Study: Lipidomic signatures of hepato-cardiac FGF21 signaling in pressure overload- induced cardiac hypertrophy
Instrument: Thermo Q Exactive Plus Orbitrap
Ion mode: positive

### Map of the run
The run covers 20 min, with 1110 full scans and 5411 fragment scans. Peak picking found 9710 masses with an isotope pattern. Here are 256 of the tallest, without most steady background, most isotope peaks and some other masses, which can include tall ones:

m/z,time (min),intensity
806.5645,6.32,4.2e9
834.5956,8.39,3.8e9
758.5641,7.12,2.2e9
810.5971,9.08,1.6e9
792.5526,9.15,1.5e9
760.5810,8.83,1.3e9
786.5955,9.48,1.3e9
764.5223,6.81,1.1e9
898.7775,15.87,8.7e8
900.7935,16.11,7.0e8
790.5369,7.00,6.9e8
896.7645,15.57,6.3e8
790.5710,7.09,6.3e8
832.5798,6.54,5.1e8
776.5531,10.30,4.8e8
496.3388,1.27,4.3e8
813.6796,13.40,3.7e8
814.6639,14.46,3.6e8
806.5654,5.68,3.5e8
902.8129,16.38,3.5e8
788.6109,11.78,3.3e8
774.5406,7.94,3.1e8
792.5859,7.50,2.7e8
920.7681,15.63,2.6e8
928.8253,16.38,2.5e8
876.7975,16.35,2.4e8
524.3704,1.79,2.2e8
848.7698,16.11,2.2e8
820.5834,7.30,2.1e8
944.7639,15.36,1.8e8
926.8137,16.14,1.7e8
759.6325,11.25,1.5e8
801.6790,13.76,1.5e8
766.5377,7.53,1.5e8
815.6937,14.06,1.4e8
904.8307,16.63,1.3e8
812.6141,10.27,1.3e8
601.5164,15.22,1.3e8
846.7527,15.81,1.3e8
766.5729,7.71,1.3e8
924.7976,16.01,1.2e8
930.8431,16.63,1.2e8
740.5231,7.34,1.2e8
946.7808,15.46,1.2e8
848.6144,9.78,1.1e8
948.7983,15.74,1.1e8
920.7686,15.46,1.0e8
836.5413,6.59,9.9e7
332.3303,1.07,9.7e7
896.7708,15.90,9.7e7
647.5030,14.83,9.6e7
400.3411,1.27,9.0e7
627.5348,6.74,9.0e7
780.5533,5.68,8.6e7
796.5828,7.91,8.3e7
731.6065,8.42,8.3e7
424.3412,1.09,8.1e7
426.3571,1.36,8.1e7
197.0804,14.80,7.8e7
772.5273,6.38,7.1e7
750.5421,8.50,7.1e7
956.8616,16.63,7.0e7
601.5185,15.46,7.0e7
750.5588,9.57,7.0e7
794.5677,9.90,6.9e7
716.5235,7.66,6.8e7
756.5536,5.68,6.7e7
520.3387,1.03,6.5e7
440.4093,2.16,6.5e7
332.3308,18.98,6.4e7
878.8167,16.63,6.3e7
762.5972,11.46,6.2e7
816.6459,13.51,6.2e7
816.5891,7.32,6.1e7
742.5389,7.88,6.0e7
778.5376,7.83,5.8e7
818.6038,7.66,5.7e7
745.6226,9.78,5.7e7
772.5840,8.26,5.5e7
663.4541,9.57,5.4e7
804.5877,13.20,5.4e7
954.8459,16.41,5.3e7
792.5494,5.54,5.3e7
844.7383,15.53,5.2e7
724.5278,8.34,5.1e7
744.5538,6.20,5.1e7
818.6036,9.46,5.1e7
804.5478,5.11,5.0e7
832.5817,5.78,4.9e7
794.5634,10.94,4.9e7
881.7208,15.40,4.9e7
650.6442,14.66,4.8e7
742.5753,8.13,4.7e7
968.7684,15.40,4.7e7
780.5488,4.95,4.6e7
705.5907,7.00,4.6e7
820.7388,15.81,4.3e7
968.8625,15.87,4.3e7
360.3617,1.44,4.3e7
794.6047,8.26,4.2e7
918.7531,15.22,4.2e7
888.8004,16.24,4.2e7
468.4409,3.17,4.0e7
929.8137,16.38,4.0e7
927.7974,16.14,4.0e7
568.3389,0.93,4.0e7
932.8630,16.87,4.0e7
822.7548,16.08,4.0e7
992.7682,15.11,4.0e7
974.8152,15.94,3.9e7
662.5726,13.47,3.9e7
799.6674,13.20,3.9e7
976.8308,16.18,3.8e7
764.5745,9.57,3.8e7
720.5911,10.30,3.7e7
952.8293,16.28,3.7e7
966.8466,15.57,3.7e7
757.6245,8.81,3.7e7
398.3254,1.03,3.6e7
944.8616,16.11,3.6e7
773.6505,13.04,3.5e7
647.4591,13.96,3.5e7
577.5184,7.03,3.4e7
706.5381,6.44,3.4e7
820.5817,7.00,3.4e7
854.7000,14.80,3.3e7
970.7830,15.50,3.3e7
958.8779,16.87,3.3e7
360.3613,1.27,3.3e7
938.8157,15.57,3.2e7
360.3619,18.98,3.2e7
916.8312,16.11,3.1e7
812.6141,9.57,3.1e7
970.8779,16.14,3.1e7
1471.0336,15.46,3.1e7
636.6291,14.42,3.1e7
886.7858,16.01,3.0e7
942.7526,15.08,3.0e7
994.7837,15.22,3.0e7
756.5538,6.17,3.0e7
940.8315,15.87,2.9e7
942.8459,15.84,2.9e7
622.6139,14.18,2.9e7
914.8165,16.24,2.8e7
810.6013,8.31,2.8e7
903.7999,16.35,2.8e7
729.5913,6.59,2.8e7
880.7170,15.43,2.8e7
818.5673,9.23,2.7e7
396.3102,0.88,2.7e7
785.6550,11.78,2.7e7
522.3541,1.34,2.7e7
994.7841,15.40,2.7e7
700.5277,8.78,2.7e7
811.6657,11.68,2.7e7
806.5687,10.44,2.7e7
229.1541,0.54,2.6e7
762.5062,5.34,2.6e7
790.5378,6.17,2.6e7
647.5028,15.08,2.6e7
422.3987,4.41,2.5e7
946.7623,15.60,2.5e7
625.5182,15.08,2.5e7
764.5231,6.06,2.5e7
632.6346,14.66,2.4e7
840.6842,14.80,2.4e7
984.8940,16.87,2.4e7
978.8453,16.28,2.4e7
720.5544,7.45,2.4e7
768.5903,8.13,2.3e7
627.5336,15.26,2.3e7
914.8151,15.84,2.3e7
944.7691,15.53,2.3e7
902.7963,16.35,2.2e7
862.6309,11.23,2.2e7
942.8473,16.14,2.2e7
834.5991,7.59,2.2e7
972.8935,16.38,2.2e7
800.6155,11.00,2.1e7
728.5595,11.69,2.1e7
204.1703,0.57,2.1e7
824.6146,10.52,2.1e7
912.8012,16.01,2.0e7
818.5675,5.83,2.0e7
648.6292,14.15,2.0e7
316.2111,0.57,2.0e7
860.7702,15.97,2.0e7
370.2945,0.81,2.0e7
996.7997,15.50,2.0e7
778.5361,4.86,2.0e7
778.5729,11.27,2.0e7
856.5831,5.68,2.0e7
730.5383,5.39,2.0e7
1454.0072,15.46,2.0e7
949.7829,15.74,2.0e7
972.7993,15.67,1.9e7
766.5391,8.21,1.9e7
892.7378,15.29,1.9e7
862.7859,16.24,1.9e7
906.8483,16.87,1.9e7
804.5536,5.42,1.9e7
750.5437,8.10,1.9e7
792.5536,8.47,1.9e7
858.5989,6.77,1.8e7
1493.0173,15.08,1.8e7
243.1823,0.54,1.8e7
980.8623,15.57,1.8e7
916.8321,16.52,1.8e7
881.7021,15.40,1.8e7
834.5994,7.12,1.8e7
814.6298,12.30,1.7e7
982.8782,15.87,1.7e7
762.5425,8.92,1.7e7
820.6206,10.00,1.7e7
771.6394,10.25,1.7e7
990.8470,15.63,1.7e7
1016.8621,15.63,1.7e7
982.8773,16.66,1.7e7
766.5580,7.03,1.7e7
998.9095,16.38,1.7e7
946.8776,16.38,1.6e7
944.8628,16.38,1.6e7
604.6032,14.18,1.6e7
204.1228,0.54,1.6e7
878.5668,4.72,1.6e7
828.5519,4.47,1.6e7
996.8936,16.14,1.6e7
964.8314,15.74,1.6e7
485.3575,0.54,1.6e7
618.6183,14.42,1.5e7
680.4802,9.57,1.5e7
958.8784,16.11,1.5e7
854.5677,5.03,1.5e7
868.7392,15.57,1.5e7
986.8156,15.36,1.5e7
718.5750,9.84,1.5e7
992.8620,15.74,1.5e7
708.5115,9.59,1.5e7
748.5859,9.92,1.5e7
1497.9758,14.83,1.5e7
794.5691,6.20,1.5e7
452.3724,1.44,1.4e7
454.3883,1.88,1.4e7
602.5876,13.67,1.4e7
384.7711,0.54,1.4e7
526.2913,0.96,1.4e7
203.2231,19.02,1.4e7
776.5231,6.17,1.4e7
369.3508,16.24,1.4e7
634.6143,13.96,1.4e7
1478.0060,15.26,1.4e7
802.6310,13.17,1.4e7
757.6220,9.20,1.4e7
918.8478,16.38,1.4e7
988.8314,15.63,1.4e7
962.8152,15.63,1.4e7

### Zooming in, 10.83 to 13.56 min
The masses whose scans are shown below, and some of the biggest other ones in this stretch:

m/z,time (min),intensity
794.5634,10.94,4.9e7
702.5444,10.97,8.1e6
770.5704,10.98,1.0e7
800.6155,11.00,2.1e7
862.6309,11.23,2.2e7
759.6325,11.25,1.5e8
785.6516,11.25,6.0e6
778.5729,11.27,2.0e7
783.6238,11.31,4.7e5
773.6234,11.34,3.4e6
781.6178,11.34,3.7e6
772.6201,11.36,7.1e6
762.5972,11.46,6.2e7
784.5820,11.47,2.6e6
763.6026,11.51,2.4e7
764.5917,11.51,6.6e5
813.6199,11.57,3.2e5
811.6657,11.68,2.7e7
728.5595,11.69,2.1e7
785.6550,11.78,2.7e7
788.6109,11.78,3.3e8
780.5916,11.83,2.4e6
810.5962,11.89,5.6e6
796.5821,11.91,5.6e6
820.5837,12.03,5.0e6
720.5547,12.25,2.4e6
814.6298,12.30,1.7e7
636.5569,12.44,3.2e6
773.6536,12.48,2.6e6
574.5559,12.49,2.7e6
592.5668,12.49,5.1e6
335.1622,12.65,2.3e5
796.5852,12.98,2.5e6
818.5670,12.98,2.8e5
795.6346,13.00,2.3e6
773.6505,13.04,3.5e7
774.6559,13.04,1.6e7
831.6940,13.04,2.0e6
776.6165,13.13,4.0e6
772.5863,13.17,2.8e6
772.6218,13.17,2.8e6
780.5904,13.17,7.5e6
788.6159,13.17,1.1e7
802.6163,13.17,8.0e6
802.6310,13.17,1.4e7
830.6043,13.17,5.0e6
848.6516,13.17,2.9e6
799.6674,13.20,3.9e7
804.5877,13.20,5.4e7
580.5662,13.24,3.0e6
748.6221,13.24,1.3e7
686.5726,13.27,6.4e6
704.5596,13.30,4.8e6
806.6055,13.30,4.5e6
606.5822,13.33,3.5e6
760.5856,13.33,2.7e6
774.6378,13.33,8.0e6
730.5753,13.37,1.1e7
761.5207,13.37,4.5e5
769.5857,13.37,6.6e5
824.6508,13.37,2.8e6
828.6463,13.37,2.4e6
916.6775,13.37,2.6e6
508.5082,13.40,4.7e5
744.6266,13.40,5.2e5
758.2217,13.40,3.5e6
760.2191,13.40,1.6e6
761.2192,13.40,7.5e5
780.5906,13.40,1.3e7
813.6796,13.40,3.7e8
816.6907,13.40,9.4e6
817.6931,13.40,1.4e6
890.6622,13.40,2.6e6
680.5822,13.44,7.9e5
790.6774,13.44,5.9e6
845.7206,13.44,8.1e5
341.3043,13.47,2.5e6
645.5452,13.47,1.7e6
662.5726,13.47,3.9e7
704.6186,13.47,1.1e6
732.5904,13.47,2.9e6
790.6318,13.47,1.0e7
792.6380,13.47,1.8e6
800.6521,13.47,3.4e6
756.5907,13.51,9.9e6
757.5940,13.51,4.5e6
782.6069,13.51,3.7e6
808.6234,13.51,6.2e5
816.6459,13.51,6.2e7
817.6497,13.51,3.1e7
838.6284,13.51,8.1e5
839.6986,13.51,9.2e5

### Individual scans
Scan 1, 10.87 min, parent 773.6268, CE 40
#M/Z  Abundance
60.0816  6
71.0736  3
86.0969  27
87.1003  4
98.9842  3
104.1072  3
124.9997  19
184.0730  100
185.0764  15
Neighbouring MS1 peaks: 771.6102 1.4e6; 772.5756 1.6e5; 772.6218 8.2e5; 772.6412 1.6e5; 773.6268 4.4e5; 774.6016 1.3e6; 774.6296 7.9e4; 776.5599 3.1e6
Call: Probably PC O-36:2, C44H86NO7P, as [M+H]+. What was isolated is the M+1 isotope of that ion.

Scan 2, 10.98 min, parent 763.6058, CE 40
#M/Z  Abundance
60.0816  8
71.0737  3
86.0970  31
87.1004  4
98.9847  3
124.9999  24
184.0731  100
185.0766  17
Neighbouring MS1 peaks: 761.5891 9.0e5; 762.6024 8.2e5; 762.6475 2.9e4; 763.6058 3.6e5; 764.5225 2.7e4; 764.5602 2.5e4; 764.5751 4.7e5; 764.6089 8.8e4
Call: Probably PC 34:0, C42H84NO8P, as [M+H]+. What was isolated is the M+1 isotope of that ion.

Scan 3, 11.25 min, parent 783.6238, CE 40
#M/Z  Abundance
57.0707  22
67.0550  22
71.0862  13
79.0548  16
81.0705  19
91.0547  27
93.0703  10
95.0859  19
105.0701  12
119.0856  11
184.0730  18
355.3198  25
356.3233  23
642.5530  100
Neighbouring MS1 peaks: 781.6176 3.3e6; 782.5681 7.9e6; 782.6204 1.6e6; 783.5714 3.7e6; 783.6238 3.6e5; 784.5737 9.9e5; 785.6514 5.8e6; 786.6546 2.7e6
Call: Low-mass fragments fit 119.0856 C9H11+, 105.0701 C8H9+, 95.0859 C7H11+, 93.0703 C7H9+, 91.0547 C7H7+, 81.0705 C6H9+, 79.0548 C6H7+, 71.0862 C5H11+, 67.0550 C5H7+, 57.0707 C4H9+. Possible markers: 91.0547 (benzyl or tropylium). The spectrum may be mixed.

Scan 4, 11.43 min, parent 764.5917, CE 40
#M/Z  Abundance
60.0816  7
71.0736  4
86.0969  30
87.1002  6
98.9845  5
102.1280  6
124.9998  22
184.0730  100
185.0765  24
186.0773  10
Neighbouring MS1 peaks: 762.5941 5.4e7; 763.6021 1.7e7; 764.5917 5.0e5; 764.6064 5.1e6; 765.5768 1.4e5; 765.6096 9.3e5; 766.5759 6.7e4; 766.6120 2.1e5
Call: Ion formula probably C43H84NNaO6P+. Another ion of the same compound would help confirm this. The spectrum may be mixed.
Annotated peaks: 60.0816 C3H10N+; 86.0969 C5H12N+; 102.1280 C6H16N+

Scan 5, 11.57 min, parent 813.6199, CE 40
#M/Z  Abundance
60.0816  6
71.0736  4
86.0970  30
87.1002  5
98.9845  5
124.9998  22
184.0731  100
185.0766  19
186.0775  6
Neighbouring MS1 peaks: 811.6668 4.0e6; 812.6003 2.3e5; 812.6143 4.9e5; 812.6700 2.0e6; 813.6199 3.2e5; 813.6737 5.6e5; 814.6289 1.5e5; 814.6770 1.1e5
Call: [M+H]+ of PC 38:3, C46H86NO8P. What was isolated is the M+1 isotope of that ion. The spectrum may be mixed.

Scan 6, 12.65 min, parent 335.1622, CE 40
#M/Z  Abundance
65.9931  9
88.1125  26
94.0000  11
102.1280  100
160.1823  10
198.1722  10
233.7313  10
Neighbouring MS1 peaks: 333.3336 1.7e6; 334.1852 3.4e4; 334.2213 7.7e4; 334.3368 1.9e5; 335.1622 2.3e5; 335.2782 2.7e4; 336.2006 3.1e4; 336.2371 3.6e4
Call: Low-mass fragments fit 160.1823 C8H22N3+, 102.1280 C6H16N+, 88.1125 C5H14N+.

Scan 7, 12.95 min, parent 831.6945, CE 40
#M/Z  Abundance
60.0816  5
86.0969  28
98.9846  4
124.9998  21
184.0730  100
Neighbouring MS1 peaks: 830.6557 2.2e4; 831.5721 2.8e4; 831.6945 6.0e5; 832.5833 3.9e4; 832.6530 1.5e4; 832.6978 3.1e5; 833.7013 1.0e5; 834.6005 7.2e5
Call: Ion formula probably C47H96N2O7P+. Another ion of the same compound would help confirm this.
Annotated peaks: 60.0816 C3H10N+; 86.0969 C5H12N+; 124.9998 C2H6O4P+

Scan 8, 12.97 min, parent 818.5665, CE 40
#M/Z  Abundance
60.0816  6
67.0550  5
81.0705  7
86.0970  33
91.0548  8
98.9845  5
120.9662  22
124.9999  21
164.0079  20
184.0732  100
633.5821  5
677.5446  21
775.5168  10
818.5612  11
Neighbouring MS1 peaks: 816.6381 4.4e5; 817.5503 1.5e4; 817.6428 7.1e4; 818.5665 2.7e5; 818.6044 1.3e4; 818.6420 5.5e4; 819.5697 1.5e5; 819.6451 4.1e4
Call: Ion formula probably C45H82NNaO8P+. Class: Glycerophospholipids.
Annotated peaks: 60.0816 C3H10N+; 67.0550 C5H7+; 81.0705 C6H9+; 86.0970 C5H12N+; 91.0548 C7H7+; 164.0079 C2H8NNaO4P+; 775.5168 C42H75NNaO8P+•; 818.5612 C45H82NNaO8P+ precursor

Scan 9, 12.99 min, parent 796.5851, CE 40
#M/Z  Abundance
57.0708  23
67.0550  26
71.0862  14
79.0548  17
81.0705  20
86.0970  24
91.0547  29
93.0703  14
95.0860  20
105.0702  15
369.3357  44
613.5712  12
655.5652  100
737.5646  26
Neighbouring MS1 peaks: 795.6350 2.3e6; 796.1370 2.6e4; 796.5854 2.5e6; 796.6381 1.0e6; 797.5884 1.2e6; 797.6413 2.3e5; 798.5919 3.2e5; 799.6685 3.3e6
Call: Ion formula C45H83NO8P+; adduct and structure open. Class: Glycerophospholipids.
Annotated peaks: 57.0708 C4H9+; 67.0550 C5H7+; 71.0862 C5H11+; 79.0548 C6H7+; 81.0705 C6H9+; 86.0970 C5H12N+; 91.0547 C7H7+; 93.0703 C7H9+; 95.0860 C7H11+; 105.0702 C8H9+; 369.3357 C23H45O3+; 613.5712 C38H78O3P+; 655.5652 C43H75O4+

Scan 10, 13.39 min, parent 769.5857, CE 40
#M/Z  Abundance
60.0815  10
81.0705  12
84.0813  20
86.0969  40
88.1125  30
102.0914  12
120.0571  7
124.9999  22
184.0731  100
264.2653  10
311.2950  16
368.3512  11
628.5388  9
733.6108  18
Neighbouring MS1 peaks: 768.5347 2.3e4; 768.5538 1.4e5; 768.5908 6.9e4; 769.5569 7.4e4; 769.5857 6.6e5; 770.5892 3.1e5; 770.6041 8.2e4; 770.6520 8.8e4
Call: Precursor loses HCl to 733.6108. Low-mass fragments fit 88.1125 C5H14N+, 86.0969 C5H12N+, 84.0813 C5H10N+, 81.0705 C6H9+, 60.0815 C3H10N+. Possible markers: 84.0813 (lysine or pipecolate immonium).

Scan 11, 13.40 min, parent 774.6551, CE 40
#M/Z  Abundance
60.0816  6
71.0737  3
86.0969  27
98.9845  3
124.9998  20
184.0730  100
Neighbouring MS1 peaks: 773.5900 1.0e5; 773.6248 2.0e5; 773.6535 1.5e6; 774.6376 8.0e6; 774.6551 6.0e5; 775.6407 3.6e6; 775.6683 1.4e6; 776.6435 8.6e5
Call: Ion formula probably C44H90N2O6P+. What was isolated is the M+1 isotope of that ion. The spectrum may be mixed.

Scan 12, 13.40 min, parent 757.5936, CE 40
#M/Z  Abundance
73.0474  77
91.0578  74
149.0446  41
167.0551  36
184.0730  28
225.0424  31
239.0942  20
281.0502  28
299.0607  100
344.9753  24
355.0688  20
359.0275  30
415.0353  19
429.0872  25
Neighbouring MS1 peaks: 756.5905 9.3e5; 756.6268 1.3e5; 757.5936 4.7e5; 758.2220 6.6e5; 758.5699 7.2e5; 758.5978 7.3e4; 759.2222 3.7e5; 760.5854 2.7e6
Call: Not annotated.

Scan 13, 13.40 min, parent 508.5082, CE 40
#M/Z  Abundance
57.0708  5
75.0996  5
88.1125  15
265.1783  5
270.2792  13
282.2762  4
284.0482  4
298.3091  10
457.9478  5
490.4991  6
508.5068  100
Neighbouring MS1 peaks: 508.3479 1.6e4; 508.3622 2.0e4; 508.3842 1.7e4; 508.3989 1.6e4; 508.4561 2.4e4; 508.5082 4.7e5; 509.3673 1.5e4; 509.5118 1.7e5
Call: Ion formula probably C33H66NO2+.
Annotated peaks: 57.0708 C4H9+; 88.1125 C5H14N+; 270.2792 C17H36NO+; 490.4991 C33H64NO+; 508.5068 C33H66NO2+ precursor

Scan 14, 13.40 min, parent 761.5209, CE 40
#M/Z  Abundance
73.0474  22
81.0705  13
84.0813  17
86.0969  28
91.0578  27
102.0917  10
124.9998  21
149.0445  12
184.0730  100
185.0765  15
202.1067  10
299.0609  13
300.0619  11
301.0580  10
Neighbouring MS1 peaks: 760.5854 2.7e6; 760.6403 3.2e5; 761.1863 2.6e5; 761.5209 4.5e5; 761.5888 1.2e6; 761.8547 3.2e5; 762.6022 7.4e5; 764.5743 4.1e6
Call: Low-mass fragments fit 86.0969 C5H12N+, 84.0813 C5H10N+, 81.0705 C6H9+. Possible markers: 84.0813 (lysine or pipecolate immonium). The spectrum may be mixed.

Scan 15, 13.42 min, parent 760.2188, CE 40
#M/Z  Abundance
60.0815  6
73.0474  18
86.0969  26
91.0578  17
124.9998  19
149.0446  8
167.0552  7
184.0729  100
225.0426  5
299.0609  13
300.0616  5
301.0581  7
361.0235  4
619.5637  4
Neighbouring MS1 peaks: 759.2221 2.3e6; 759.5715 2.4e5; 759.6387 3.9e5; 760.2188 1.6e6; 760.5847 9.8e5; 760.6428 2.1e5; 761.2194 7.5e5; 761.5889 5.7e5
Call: Low-mass fragments fit 86.0969 C5H12N+, 60.0815 C3H10N+.

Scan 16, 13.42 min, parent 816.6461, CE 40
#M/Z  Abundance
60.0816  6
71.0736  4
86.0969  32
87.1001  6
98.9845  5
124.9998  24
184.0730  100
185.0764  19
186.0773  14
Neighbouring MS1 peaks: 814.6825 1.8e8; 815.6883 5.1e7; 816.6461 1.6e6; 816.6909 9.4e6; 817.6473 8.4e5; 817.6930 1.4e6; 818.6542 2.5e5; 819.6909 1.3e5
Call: [M+H]+ of PC 38:1, C46H90NO8P.
Annotated peaks: 60.0816 C3H10N+; 86.0969 C5H12N+; 98.9845 H4O4P+; 124.9998 C2H6O4P+

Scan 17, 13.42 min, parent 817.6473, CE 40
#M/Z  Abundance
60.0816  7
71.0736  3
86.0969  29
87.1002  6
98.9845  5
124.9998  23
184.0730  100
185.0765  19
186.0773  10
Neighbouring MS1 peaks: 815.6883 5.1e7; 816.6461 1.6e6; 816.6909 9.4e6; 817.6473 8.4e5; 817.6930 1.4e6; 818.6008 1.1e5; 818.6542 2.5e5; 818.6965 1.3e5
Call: [M+H]+ of PC 38:1, C46H90NO8P. What was isolated is the M+1 isotope of that ion. The spectrum may be mixed.

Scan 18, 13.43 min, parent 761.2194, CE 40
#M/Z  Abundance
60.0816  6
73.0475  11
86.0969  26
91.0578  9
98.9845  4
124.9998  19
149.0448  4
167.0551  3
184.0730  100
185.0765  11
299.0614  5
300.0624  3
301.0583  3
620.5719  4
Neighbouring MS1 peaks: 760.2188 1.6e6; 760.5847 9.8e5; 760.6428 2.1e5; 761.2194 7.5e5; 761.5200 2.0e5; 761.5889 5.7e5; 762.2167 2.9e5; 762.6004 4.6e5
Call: Low-mass fragments fit 86.0969 C5H12N+, 60.0816 C3H10N+. The spectrum may be mixed.

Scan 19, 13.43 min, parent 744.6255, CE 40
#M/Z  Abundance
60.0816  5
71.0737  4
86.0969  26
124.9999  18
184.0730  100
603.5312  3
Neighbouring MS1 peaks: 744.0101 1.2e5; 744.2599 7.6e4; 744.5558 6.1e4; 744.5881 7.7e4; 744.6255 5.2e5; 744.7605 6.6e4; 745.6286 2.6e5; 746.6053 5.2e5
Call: Ion formula probably C43H87NO6P+.
Annotated peaks: 60.0816 C3H10N+; 86.0969 C5H12N+; 124.9999 C2H6O4P+
Possible structures for C43H87NO6P [M]+ (probability): CCCCCCCCCCCCCCCCCC(=O)C(COP(=O)(O)OCC[N+](C)(C)C)C(=O)CCCCCCCCCCCCCCCCC 0.13; other 0.87

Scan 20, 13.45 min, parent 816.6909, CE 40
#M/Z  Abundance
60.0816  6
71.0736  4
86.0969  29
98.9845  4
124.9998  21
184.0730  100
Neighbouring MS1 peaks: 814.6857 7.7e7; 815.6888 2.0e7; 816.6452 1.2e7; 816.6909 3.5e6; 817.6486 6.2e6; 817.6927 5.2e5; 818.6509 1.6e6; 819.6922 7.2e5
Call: Ion formula probably C46H95N3O6P+. Another ion of the same compound would help confirm this. The spectrum may be mixed.
Annotated peaks: 60.0816 C3H10N+; 86.0969 C5H12N+; 98.9845 H4O4P+; 124.9998 C2H6O4P+

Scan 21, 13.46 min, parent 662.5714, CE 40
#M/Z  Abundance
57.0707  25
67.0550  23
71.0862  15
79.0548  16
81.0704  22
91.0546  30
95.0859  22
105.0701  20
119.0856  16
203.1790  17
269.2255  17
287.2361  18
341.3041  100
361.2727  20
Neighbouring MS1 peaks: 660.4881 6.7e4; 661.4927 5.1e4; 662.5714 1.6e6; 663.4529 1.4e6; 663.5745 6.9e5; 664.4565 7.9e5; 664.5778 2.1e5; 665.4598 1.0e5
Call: Lipid: DG 18:0_20:4 (C41H72O5, [M+NH4]+). Chain lengths come from the fragments; sn-positions and double-bond positions are open.
Annotated peaks: 57.0707 C4H9+; 67.0550 C5H7+; 71.0862 C5H11+; 79.0548 C6H7+; 81.0704 C6H9+; 91.0546 C7H7+; 95.0859 C7H11+; 105.0701 C8H9+; 119.0856 C9H11+; 203.1790 C15H23+; 269.2255 C20H29+; 287.2361 C20H31O+; 341.3041 C21H41O3+; 361.2727 C23H37O3+

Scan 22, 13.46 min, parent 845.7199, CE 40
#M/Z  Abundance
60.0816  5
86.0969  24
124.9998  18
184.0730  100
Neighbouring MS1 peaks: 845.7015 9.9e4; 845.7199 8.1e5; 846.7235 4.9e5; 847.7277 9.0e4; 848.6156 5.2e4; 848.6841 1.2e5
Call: Low-mass fragments fit 86.0969 C5H12N+, 60.0816 C3H10N+.

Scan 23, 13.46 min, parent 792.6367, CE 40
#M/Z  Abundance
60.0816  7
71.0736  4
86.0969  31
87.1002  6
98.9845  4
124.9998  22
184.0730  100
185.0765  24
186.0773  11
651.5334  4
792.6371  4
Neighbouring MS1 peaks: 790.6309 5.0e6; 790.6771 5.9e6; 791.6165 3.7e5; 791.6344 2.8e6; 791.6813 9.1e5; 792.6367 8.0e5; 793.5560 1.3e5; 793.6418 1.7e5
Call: Ion formula probably C44H89NO8P+. What was isolated is the M+2 isotope of that ion.

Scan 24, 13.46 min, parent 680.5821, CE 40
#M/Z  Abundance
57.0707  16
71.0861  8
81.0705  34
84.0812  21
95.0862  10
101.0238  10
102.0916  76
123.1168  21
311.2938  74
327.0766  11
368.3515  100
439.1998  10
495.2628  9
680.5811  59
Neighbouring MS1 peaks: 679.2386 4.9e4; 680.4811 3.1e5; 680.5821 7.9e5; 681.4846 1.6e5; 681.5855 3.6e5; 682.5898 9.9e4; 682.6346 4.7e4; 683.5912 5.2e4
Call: Ranked ion formulas (unconfirmed): C41H78NO6+, score 0.82. Assuming C41H78NO6+: peaks explained: 368.3515 C23H46NO2+, 311.2938 C20H39O2+, 123.1168 C9H15+, 101.0238 C4H5O3+, 95.0862 C7H11+, 81.0705 C6H9+, 71.0861 C5H11+, 57.0707 C4H9+.

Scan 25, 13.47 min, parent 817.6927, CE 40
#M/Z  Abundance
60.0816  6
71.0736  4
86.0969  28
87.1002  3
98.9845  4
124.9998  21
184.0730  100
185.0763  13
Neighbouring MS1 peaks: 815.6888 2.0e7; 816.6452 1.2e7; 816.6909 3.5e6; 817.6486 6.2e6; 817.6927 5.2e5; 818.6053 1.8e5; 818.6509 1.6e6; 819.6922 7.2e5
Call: Low-mass fragments fit 86.0969 C5H12N+, 60.0816 C3H10N+. The spectrum may be mixed.

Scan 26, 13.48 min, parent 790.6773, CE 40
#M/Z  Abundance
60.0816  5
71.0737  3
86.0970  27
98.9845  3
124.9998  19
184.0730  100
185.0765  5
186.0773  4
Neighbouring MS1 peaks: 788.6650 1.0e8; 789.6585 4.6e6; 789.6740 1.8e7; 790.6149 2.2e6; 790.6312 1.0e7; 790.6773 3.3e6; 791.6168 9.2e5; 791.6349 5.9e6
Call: Ion formula probably C44H93N3O6P+. Another ion of the same compound would help confirm this. The spectrum may be mixed.
Annotated peaks: 60.0816 C3H10N+; 86.0970 C5H12N+; 124.9998 C2H6O4P+

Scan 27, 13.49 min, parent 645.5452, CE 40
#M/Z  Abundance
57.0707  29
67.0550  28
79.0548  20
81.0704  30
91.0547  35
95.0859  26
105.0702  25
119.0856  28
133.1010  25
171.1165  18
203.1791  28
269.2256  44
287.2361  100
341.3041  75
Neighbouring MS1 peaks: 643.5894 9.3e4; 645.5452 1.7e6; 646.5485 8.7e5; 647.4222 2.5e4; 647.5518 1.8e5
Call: Comes out with scan 21, and the two masses fit one molecule, C41H72O5, as [M+NH4]+ there and [M+H]+ here. The ion is then C41H73O5+.
Annotated peaks: 57.0707 C4H9+; 67.0550 C5H7+; 79.0548 C6H7+; 81.0704 C6H9+; 91.0547 C7H7+; 95.0859 C7H11+; 105.0702 C8H9+; 119.0856 C9H11+; 133.1010 C10H13+; 171.1165 C13H15+; 203.1791 C15H23+; 269.2256 C20H29+; 287.2361 C20H31O+; 341.3041 C21H41O3+

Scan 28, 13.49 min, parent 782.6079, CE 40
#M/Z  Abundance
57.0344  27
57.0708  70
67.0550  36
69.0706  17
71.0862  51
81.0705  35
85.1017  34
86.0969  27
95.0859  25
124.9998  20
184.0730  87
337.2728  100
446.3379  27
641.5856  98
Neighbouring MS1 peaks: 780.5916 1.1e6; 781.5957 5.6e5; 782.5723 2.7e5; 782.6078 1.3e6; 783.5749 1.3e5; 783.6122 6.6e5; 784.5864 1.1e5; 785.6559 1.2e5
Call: Ion formula C45H85NO7P+; adduct and structure open. Another ion of the same compound would help confirm this.
Annotated peaks: 57.0344 C3H5O+; 57.0708 C4H9+; 67.0550 C5H7+; 69.0706 C5H9+; 71.0862 C5H11+; 81.0705 C6H9+; 85.1017 C6H13+; 86.0969 C5H12N+; 95.0859 C7H11+; 124.9998 C2H6O4P+; 337.2728 C21H37O3+; 446.3379 C24H49NO4P+; 641.5856 C43H77O3+

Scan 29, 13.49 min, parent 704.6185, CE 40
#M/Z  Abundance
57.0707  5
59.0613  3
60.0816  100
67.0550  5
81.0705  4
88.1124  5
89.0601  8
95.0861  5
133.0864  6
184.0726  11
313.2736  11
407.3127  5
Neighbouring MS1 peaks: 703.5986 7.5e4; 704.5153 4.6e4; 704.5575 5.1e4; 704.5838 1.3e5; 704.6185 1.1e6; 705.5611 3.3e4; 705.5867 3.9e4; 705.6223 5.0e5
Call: Ranked ion formulas (unconfirmed): C44H82NO5+, score 0.82. Assuming C44H82NO5+: fragment formulas: 313.2736 C19H37O3+, 95.0861 C7H11+, 81.0705 C6H9+, 67.0550 C5H7+, 57.0707 C4H9+.

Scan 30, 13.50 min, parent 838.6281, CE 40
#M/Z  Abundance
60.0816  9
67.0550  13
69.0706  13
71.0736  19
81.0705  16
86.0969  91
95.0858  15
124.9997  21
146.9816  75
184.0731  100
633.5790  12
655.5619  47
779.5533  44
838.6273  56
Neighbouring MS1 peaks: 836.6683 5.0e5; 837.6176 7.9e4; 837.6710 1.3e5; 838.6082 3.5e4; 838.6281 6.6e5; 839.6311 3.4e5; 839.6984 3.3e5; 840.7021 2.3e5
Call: Appears at about the same time as scan 16, and the two masses fit one molecule, C46H90NO8P, as [M+H]+ there and [M+Na]+ here. That would make the ion C46H90NNaO8P+.
Annotated peaks: 60.0816 C3H10N+; 67.0550 C5H7+; 69.0706 C5H9+; 81.0705 C6H9+; 86.0969 C5H12N+; 95.0858 C7H11+; 146.9816 C2H5NaO4P+; 779.5533 C43H81NaO8P+; 838.6273 C46H90NNaO8P+ precursor

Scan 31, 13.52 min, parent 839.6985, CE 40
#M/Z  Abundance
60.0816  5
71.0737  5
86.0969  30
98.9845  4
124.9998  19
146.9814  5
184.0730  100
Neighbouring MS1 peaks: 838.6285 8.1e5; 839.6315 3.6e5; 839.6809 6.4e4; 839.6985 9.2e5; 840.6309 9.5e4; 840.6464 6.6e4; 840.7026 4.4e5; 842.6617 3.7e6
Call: Ion C49H96N2O6P+, likely [M+H]+ of C49H95N2O6P; structure open.
Annotated peaks: 60.0816 C3H10N+; 86.0969 C5H12N+; 124.9998 C2H6O4P+

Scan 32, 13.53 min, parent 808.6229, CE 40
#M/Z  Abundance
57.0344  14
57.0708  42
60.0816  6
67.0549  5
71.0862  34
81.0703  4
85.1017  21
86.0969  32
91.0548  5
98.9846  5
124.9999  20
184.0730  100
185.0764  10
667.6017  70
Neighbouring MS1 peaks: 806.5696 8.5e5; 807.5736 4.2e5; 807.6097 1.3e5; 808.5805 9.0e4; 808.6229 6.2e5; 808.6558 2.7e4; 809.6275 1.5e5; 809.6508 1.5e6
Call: Level 4: C47H87NO7P+.
Annotated peaks: 57.0344 C3H5O+; 57.0708 C4H9+; 60.0816 C3H10N+; 67.0549 C5H7+; 71.0862 C5H11+; 85.1017 C6H13+; 86.0969 C5H12N+; 91.0548 C7H7+; 98.9846 H4O4P+; 124.9999 C2H6O4P+; 667.6017 C45H79O3+

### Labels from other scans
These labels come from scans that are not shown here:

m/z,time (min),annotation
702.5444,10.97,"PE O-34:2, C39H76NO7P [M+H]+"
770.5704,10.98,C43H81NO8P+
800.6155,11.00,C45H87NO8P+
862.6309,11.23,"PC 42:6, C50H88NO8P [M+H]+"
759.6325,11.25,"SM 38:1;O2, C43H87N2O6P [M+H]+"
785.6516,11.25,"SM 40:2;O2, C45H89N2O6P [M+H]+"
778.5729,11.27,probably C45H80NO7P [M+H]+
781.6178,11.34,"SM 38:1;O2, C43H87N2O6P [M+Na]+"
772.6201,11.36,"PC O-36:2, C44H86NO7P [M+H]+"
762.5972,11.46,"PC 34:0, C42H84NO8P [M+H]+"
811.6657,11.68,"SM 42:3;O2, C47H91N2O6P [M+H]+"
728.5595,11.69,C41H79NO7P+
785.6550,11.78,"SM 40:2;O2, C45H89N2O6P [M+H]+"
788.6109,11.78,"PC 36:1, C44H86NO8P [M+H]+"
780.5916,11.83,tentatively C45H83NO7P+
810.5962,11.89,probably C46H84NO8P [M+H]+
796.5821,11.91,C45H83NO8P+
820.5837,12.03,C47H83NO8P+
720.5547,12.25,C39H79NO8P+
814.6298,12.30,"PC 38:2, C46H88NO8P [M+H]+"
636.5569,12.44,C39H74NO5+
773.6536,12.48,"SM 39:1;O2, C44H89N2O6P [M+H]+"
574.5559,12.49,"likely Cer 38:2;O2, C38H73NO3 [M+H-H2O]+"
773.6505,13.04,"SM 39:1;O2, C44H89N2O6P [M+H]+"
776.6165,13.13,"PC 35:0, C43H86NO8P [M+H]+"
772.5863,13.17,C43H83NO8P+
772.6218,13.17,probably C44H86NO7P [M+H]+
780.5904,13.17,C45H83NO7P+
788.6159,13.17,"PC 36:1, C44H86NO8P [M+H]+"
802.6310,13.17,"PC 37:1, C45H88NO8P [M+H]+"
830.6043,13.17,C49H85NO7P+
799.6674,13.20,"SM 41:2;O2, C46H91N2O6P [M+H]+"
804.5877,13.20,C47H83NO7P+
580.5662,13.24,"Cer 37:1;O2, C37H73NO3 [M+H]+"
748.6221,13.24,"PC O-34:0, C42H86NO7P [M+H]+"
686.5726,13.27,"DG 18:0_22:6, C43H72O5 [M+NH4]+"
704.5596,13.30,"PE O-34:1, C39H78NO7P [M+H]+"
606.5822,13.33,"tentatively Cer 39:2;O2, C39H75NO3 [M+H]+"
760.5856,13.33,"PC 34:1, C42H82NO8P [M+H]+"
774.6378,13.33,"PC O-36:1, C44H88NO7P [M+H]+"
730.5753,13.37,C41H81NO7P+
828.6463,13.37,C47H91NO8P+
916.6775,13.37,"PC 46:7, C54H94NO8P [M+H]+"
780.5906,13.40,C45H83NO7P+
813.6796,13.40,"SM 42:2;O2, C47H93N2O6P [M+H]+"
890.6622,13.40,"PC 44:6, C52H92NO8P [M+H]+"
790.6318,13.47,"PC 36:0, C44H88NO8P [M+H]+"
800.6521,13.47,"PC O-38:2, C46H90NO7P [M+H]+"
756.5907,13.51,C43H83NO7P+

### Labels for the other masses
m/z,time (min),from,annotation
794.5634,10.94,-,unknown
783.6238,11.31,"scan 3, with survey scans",probably an isotope peak of 781.6178
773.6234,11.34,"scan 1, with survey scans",probably an isotope peak of 772.6201
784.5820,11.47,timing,probably [M+Na]+ of the molecule that gives 762.5972 (PC 34:0)
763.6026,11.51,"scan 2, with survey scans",probably an isotope peak of 762.5972
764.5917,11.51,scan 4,tentatively C43H84NNaO6P+ (the spectrum may be mixed)
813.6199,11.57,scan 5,perhaps an isotope peak of C46H87NO8P+
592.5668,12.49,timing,probably [M+H]+ of the molecule that gives 574.5559 (likely Cer 38:2;O2)
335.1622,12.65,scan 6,unknown
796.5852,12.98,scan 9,C45H83NO8P+
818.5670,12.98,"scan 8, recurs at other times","tentatively C45H82NNaO8P+ (perhaps background, or a peak's tail)"
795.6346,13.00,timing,probably [M+Na]+ of the molecule that gives 773.6505 (SM 39:1;O2)
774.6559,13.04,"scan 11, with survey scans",probably an isotope peak of 773.6505
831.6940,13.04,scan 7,tentatively C47H96N2O7P+
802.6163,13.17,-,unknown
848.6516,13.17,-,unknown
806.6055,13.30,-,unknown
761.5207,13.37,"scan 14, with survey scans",probably an isotope peak of 761.1863
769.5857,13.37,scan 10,unknown
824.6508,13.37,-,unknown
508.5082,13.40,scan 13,tentatively C33H66NO2+
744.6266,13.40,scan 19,tentatively C43H87NO6P+
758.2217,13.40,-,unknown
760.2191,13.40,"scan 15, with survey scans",probably an isotope peak of 758.2217
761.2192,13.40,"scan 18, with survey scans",probably an isotope peak of 758.2217
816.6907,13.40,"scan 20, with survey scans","probably an isotope peak of 813.6796, and not the ion that its scan alone suggests"
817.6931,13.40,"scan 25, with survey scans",probably an isotope peak of 813.6796
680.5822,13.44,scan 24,unknown
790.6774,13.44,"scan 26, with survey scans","probably an isotope peak of 787.6646, and not the ion that its scan alone suggests"
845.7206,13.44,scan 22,unknown
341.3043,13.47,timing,probably an in-source fragment of the molecule that gives 662.5726 (DG 18:0_20:4)
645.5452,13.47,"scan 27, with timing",probably [M+H]+ of the molecule that gives 662.5726 (DG 18:0_20:4)
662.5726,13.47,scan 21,"DG 18:0_20:4, C41H72O5 [M+NH4]+"
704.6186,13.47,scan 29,unknown
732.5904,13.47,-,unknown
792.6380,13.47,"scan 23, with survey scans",probably an isotope peak of 790.6318
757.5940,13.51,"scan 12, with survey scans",probably an isotope peak of 756.5907
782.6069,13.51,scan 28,probably C45H85NO7P+
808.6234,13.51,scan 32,C47H87NO7P+
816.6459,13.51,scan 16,"PC 38:1, C46H90NO8P [M+H]+"
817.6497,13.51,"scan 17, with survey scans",probably an isotope peak of 816.6459
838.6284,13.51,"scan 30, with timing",probably [M+Na]+ of the molecule that gives 816.6459 (PC 38:1)
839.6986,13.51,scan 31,probably C49H95N2O6P [M+H]+

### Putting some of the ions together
- At 11.46 min, 2 masses probably come from one molecule, PC 34:0 (C42H84NO8P): 762.5972 [M+H]+ and 784.5820 [M+Na]+.
- At 12.49 min, 2 masses probably come from one molecule, likely Cer 38:2;O2 (C38H73NO3): 574.5559 [M+H-H2O]+ and 592.5668 [M+H]+.
- At 13.04 min, 2 masses probably come from one molecule, SM 39:1;O2 (C44H89N2O6P): 773.6505 [M+H]+ and 795.6346 [M+Na]+.
- At 13.47 min, 3 masses probably come from one molecule, DG 18:0_20:4 (C41H72O5): 662.5726 [M+NH4]+, 645.5452 [M+H]+ and 341.3043 fragment.
- At 13.51 min, 2 masses probably come from one molecule, PC 38:1 (C46H90NO8P): 816.6459 [M+H]+ and 838.6284 [M+Na]+.